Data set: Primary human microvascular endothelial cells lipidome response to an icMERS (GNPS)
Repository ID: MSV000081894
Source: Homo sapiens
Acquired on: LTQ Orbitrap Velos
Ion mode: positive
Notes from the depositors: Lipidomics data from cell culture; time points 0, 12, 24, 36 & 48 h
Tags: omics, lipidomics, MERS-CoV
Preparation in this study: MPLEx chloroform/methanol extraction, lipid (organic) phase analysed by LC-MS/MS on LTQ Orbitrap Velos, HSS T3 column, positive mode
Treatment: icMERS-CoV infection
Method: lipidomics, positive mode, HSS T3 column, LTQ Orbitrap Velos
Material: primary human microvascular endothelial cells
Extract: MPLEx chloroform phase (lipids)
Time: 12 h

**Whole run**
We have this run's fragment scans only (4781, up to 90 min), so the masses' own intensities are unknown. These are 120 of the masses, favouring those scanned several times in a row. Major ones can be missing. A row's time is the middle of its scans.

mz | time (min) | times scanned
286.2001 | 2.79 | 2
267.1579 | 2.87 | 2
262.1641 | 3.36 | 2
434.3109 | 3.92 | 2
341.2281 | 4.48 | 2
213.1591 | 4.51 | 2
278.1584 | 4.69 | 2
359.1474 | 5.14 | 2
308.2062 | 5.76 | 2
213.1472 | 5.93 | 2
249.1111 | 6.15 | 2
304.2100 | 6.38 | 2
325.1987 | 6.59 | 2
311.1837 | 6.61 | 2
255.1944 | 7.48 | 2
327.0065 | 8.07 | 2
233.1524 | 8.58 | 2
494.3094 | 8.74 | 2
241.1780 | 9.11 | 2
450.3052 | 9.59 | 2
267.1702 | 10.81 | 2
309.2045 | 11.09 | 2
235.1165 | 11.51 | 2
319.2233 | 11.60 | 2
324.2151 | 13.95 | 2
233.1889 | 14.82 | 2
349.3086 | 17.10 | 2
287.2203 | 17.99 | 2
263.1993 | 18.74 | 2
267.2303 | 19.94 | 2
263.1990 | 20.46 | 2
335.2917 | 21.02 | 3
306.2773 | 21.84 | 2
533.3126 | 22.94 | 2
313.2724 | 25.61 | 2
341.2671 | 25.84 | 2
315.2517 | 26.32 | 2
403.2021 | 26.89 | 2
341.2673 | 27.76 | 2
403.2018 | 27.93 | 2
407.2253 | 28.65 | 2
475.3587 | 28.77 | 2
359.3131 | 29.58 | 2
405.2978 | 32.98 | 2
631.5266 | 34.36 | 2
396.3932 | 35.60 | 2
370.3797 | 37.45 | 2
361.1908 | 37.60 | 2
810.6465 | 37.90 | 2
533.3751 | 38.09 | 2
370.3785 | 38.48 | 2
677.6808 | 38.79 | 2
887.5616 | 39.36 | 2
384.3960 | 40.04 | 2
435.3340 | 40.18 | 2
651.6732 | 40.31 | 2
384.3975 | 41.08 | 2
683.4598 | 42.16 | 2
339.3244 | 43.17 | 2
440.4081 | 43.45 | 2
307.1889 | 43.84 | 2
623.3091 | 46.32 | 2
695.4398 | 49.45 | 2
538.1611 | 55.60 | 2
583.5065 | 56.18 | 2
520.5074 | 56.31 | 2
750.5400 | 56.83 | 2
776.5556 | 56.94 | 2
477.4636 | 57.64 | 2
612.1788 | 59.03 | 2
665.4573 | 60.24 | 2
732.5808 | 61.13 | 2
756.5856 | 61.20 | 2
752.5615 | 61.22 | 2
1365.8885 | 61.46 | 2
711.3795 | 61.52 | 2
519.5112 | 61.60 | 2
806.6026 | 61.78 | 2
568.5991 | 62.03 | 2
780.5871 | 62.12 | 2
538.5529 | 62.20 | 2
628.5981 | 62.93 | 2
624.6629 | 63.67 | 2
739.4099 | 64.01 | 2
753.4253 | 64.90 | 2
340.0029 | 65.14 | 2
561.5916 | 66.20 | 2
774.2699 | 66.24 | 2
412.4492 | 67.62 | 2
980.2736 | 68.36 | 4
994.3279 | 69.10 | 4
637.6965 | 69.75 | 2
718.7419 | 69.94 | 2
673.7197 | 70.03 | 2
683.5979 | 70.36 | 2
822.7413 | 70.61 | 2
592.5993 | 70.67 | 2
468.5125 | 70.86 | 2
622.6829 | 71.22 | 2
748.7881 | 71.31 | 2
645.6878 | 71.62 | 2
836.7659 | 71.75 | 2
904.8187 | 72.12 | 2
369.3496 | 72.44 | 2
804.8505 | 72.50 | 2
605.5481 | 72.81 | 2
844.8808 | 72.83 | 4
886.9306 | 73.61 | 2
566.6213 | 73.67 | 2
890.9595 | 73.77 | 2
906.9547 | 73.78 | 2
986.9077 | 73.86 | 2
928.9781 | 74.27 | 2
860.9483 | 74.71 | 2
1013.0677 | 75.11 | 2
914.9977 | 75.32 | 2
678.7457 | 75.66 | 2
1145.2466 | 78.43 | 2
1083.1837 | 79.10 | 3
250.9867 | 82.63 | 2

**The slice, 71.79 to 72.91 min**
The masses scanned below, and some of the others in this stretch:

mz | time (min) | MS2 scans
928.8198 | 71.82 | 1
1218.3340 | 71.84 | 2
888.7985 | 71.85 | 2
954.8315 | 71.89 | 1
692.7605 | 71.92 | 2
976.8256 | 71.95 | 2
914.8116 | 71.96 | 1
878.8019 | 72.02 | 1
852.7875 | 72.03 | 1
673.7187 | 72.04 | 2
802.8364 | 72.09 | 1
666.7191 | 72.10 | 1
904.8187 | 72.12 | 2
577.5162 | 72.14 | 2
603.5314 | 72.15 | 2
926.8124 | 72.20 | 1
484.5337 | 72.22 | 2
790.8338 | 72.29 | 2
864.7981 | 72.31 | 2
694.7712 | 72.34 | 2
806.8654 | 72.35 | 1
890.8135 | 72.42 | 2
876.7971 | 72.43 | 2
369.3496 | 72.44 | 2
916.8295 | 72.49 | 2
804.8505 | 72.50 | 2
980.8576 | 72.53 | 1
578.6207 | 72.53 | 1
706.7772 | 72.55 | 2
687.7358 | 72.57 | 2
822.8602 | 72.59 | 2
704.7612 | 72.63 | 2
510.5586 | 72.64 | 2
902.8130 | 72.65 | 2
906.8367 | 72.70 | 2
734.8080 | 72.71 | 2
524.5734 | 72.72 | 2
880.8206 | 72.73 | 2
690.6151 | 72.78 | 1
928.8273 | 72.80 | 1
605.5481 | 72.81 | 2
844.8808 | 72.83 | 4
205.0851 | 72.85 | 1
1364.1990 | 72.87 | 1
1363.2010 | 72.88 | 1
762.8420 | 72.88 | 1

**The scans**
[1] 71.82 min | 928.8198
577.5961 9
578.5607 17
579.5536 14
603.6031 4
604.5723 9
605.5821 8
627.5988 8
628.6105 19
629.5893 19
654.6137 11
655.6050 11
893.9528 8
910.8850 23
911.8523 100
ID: Tentative composition C59H108NO6+. The selected precursor is its M+2 isotope peak.

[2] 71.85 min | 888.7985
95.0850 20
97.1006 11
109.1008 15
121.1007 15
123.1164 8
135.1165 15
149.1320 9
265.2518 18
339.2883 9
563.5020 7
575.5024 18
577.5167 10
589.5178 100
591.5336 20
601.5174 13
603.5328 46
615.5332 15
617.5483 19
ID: Lipid: TG 53:3 (C56H102O6, [M+NH4]+).
Peaks: 617.5483: C40H73O4+; 615.5332: C40H71O4+; 603.5328: C39H71O4+; 601.5174: C39H69O4+; 591.5336: C38H71O4+; 589.5178: C38H69O4+; 577.5167: C37H69O4+; 575.5024: C37H67O4+; 563.5020: C36H67O4+; 339.2883: C21H39O3+; 265.2518: C18H33O+; 149.1320: C11H17+; 135.1165: C10H15+; 123.1164: C9H15+; 121.1007: C9H13+; 109.1008: C8H13+; 97.1006: C7H13+; 95.0850: C7H11+

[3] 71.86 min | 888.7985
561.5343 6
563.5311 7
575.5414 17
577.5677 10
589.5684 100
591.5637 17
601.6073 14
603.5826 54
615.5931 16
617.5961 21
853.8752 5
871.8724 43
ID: The ion is C56H106NO6+. A better scan would help confirm this.

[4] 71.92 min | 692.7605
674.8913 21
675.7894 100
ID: Likely inorganic or metal-containing ion. A better scan would help confirm this.

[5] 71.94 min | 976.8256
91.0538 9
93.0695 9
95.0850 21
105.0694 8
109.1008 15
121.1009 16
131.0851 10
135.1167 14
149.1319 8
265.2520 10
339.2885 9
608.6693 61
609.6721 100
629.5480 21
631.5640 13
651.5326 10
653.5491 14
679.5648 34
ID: The ion is C63H110NO6+. Likely class: Glycerolipids.
Peaks: 679.5648: C45H75O4+; 653.5491: C43H73O4+; 651.5326: C43H71O4+; 631.5640: C41H75O4+; 629.5480: C41H73O4+; 608.6693: C41H86NO+; 339.2885: C21H39O3+; 265.2520: C18H33O+; 149.1319: C11H17+; 135.1167: C10H15+; 131.0851: C10H11+; 121.1009: C9H13+; 109.1008: C8H13+; 105.0694: C8H9+; 95.0850: C7H11+; 93.0695: C7H9+; 91.0538: C7H7+

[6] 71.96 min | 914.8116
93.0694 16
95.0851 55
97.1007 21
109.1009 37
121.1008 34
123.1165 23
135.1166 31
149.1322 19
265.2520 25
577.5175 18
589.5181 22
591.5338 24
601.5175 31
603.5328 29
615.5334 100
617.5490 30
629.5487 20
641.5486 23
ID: Level 3: TG 55:4 | C58H104O6 | [M+NH4]+.
Peaks: 641.5486: C42H73O4+; 629.5487: C41H73O4+; 617.5490: C40H73O4+; 615.5334: C40H71O4+; 603.5328: C39H71O4+; 601.5175: C39H69O4+; 591.5338: C38H71O4+; 589.5181: C38H69O4+; 577.5175: C37H69O4+; 265.2520: C18H33O+; 149.1322: C11H17+; 135.1166: C10H15+; 123.1165: C9H15+; 121.1008: C9H13+; 109.1009: C8H13+; 97.1007: C7H13+; 95.0851: C7H11+; 93.0694: C7H9+

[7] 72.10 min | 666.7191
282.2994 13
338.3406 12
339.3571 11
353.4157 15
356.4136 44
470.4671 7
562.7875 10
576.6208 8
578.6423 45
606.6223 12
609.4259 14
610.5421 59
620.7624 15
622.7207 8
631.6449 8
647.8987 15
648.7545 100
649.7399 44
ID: Likely inorganic or metal-containing ion.

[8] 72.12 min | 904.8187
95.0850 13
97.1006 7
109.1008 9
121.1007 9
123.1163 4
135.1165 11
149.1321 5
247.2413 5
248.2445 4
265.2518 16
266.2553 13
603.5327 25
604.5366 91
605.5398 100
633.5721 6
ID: Low-mass fragments fit 149.1321 C11H17+, 135.1165 C10H15+, 121.1007 C9H13+, 109.1008 C8H13+, 97.1006 C7H13+, 95.0850 C7H11+.

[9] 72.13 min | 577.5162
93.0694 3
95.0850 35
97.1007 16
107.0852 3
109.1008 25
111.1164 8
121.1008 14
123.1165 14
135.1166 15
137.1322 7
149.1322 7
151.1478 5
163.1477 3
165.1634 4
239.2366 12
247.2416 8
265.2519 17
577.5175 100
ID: The ion is C37H69O4+. Likely class: Glycerolipids.
Peaks: 577.5175: precursor; 265.2519: C18H33O+; 247.2416: C18H31+; 239.2366: C16H31O+; 165.1634: C12H21+; 163.1477: C12H19+; 151.1478: C11H19+; 149.1322: C11H17+; 137.1322: C10H17+; 135.1166: C10H15+; 123.1165: C9H15+; 121.1008: C9H13+; 111.1164: C8H15+; 109.1008: C8H13+; 107.0852: C8H11+; 97.1007: C7H13+; 95.0850: C7H11+; 93.0694: C7H9+

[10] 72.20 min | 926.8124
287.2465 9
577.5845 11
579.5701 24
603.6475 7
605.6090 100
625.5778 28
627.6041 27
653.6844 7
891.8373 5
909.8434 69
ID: Tentative composition C59H108NO6+.
Peaks: 627.6041: C43H79O2+; 579.5701: C38H75O3+

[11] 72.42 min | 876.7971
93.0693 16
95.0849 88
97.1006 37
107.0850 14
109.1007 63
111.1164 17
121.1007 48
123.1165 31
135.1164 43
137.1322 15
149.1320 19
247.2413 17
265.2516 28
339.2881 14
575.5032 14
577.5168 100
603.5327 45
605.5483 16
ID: Lipid: TG 52:2 (C55H102O6, [M+NH4]+).
Peaks: 605.5483: C39H73O4+; 603.5327: C39H71O4+; 577.5168: C37H69O4+; 575.5032: C37H67O4+; 339.2881: C21H39O3+; 265.2516: C18H33O+; 247.2413: C18H31+; 149.1320: C11H17+; 137.1322: C10H17+; 135.1164: C10H15+; 123.1165: C9H15+; 121.1007: C9H13+; 111.1164: C8H15+; 109.1007: C8H13+; 107.0850: C8H11+; 97.1006: C7H13+; 95.0849: C7H11+; 93.0693: C7H9+

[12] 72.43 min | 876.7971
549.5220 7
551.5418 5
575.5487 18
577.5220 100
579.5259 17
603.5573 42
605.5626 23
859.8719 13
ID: The ion is C55H106NO6+. A better scan would help confirm this.

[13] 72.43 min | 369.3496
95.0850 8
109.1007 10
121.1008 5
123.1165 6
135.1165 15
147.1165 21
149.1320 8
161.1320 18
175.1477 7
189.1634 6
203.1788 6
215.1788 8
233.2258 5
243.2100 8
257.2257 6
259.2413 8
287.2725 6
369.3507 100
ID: The ion is C27H45+.
Peaks: 369.3507: precursor; 287.2725: C21H35+ loss of C6H10; 259.2413: C19H31+; 257.2257: C19H29+; 243.2100: C18H27+; 233.2258: C17H29+; 215.1788: C16H23+; 203.1788: C15H23+; 189.1634: C14H21+; 175.1477: C13H19+; 161.1320: C12H17+; 149.1320: C11H17+; 147.1165: C11H15+; 135.1165: C10H15+; 123.1165: C9H15+; 121.1008: C9H13+; 109.1007: C8H13+; 95.0850: C7H11+

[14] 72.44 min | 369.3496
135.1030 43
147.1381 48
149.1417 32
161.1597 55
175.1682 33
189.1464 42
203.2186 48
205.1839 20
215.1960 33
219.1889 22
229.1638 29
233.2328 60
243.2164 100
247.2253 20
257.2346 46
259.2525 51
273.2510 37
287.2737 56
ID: The ion is C27H45+. A better scan would help confirm this. Much of the strong signal is not assigned to this ion.

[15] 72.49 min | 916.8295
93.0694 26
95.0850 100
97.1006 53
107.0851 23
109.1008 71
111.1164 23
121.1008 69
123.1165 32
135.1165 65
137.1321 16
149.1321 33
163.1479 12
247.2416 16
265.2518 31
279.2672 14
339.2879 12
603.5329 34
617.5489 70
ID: Lipid: TG 55:3 (C58H106O6, [M+NH4]+).
Peaks: 617.5489: C40H73O4+; 603.5329: C39H71O4+; 339.2879: C21H39O3+; 279.2672: C19H35O+; 265.2518: C18H33O+; 247.2416: C18H31+; 163.1479: C12H19+; 149.1321: C11H17+; 137.1321: C10H17+; 135.1165: C10H15+; 123.1165: C9H15+; 121.1008: C9H13+; 111.1164: C8H15+; 109.1008: C8H13+; 107.0851: C8H11+; 97.1006: C7H13+; 95.0850: C7H11+; 93.0694: C7H9+

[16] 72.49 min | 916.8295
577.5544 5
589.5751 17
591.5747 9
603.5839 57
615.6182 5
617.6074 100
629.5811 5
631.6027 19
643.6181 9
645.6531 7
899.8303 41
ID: Tentative composition C58H110NO6+. A better scan would help confirm this.
Peaks: 899.8303: C58H109NO5+•; 645.6531: C44H85O2+; 643.6181: C40H83O5+; 631.6027: C42H79O3+; 577.5544: C38H73O3+

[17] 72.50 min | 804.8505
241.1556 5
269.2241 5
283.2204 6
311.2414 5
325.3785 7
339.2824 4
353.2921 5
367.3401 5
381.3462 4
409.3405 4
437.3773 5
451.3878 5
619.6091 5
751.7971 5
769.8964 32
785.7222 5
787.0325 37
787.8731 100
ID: Tentative composition C54H110NO2+. A better scan would help confirm this. Much of the strong signal is not assigned to this ion.

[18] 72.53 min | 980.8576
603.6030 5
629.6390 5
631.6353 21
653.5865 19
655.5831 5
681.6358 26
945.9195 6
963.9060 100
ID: Tentative composition C63H114NO6+. Much of the strong signal is not assigned to this ion.

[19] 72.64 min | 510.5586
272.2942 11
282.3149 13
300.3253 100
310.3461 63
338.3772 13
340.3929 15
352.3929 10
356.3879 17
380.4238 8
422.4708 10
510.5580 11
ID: The ion is C34H72NO+.
Peaks: 510.5580: precursor; 422.4708: C29H60N+ loss of C5H12O; 380.4238: C26H54N+; 356.3879: C23H50NO+; 352.3929: C24H50N+; 340.3929: C23H50N+; 338.3772: C23H48N+; 310.3461: C21H44N+; 300.3253: C19H42NO+; 282.3149: C19H40N+; 272.2942: C17H38NO+

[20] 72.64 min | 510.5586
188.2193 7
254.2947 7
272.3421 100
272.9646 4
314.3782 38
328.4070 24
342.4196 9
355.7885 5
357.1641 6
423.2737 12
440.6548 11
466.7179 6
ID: The ion is C34H72NO+. A better scan would help confirm this.

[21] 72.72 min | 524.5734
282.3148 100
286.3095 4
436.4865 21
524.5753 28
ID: Likely formula C35H74NO ([M]+, ion C35H74NO+).
Peaks: 524.5753: precursor; 436.4865: C30H62N+ loss of C5H12O; 286.3095: C18H40NO+; 282.3148: C19H40N+

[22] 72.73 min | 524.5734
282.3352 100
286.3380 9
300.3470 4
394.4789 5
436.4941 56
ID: The ion is C35H74NO+. A better scan would help confirm this. Much of the strong signal is not assigned to this ion.

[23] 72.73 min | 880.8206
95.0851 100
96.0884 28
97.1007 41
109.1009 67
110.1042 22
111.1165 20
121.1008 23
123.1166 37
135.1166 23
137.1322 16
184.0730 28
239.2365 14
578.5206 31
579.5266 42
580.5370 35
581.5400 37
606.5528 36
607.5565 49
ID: Low-mass fragments fit 137.1322 C10H17+, 135.1166 C10H15+, 123.1166 C9H15+, 121.1008 C9H13+, 111.1165 C8H15+, 109.1009 C8H13+, 97.1007 C7H13+, 95.0851 C7H11+.

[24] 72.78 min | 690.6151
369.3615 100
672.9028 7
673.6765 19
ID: Tentative composition C47H80NO2+. A better scan would help confirm this.

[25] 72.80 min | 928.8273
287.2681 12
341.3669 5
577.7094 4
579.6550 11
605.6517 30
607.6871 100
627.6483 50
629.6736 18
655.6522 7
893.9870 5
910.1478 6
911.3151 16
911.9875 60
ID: Tentative composition C59H110NO6+.

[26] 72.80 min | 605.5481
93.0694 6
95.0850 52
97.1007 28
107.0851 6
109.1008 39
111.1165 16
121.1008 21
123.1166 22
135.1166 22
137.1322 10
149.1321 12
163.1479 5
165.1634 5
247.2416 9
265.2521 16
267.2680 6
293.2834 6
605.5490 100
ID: The ion is C39H73O4+.
Peaks: 605.5490: precursor; 293.2834: C20H37O+; 267.2680: C18H35O+; 265.2521: C18H33O+; 247.2416: C18H31+; 165.1634: C12H21+; 163.1479: C12H19+; 149.1321: C11H17+; 137.1322: C10H17+; 135.1166: C10H15+; 123.1166: C9H15+; 121.1008: C9H13+; 111.1165: C8H15+; 109.1008: C8H13+; 107.0851: C8H11+; 97.1007: C7H13+; 95.0850: C7H11+; 93.0694: C7H9+

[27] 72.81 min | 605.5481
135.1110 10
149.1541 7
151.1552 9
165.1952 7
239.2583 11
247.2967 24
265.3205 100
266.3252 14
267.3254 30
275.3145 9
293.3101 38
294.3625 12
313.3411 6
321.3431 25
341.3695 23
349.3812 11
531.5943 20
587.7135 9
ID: The ion is C39H73O4+. A better scan would help confirm this.

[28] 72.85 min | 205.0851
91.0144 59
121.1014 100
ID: Tentative composition C12H13O3+. A better scan would help confirm this.
Chance of each structure for C12H12O3 [M+H]+: 3-but-3-en-1-ynyl-4,4-dimethoxycyclohexa-2,5-dien-1-one, C=CC#CC1=CC(=O)C=CC1(OC)OC: 11%; none of these: 89%
Peaks: 121.1014: C9H13+ loss of C3O3

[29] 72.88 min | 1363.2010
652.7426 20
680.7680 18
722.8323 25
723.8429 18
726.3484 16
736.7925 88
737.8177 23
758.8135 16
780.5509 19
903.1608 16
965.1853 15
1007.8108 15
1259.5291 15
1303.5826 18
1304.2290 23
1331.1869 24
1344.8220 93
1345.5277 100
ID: Tentative composition C94H156NO4+. This ion alone may not settle the call.

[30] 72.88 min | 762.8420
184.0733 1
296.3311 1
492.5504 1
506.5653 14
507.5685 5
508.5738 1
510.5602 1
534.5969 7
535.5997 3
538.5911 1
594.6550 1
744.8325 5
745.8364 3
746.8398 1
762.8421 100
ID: Tentatively hexadecyl-hydroxy-dioctadecylazanium, CCCCCCCCCCCCCCCCCC[N+](O)(CCCCCCCCCCCCCCCC)CCCCCCCCCCCCCCCCCC or a related isomer (C52H108NO, [M]+).
Peaks: 762.8421: precursor; 744.8325: C52H106N+ loss of H2O; 594.6550: C40H84NO+; 538.5911: C36H76NO+; 534.5969: C37H76N+; 510.5602: C34H72NO+; 506.5653: C35H72N+; 492.5504: C34H70N+; 296.3311: C20H42N+

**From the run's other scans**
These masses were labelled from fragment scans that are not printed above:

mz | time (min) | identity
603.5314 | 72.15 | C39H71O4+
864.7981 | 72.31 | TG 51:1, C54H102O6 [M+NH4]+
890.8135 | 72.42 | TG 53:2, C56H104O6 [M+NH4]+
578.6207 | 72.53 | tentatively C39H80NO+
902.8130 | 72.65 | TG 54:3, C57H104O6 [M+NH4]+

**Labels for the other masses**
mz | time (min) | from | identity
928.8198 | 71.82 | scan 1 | perhaps an isotope peak of C59H108NO6+
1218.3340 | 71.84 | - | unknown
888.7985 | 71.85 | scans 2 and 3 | TG 53:3, C56H102O6 [M+NH4]+
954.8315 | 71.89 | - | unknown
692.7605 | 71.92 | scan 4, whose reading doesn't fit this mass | unknown
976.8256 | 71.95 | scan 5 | C63H110NO6+
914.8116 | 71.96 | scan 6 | TG 55:4, C58H104O6 [M+NH4]+
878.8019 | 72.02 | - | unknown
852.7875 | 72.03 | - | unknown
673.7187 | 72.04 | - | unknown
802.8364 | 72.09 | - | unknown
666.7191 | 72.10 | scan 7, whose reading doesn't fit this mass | unknown
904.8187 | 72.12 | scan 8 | unknown
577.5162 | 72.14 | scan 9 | C37H69O4+
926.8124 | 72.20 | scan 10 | tentatively C59H108NO6+
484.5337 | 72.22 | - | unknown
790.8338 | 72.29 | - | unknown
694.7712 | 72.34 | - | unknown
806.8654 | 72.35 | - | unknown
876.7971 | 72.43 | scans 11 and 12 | TG 52:2, C55H102O6 [M+NH4]+
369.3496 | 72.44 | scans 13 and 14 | C27H45+
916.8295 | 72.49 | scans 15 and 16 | TG 55:3, C58H106O6 [M+NH4]+
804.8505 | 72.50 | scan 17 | tentatively C54H110NO2+ (the spectrum may be mixed)
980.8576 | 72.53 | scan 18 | tentatively C63H114NO6+ (the spectrum may be mixed)
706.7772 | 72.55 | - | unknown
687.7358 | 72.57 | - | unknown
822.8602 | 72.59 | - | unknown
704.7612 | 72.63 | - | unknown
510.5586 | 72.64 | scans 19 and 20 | C34H72NO+
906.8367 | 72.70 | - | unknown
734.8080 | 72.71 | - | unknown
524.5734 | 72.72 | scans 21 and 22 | probably C35H74NO [M]+
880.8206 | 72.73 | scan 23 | unknown
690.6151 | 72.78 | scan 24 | tentatively C47H80NO2+
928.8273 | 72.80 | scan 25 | tentatively C59H110NO6+
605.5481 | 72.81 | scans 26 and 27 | C39H73O4+
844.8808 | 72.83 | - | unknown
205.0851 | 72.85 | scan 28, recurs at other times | tentatively C12H13O3+ (perhaps background, or a peak's tail)
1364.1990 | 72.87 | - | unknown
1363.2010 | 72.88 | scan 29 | tentatively C94H156NO4+
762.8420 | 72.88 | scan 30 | tentatively hexadecyl-hydroxy-dioctadecylazanium or an isomer, C52H108NO [M]+, usually a lab contaminant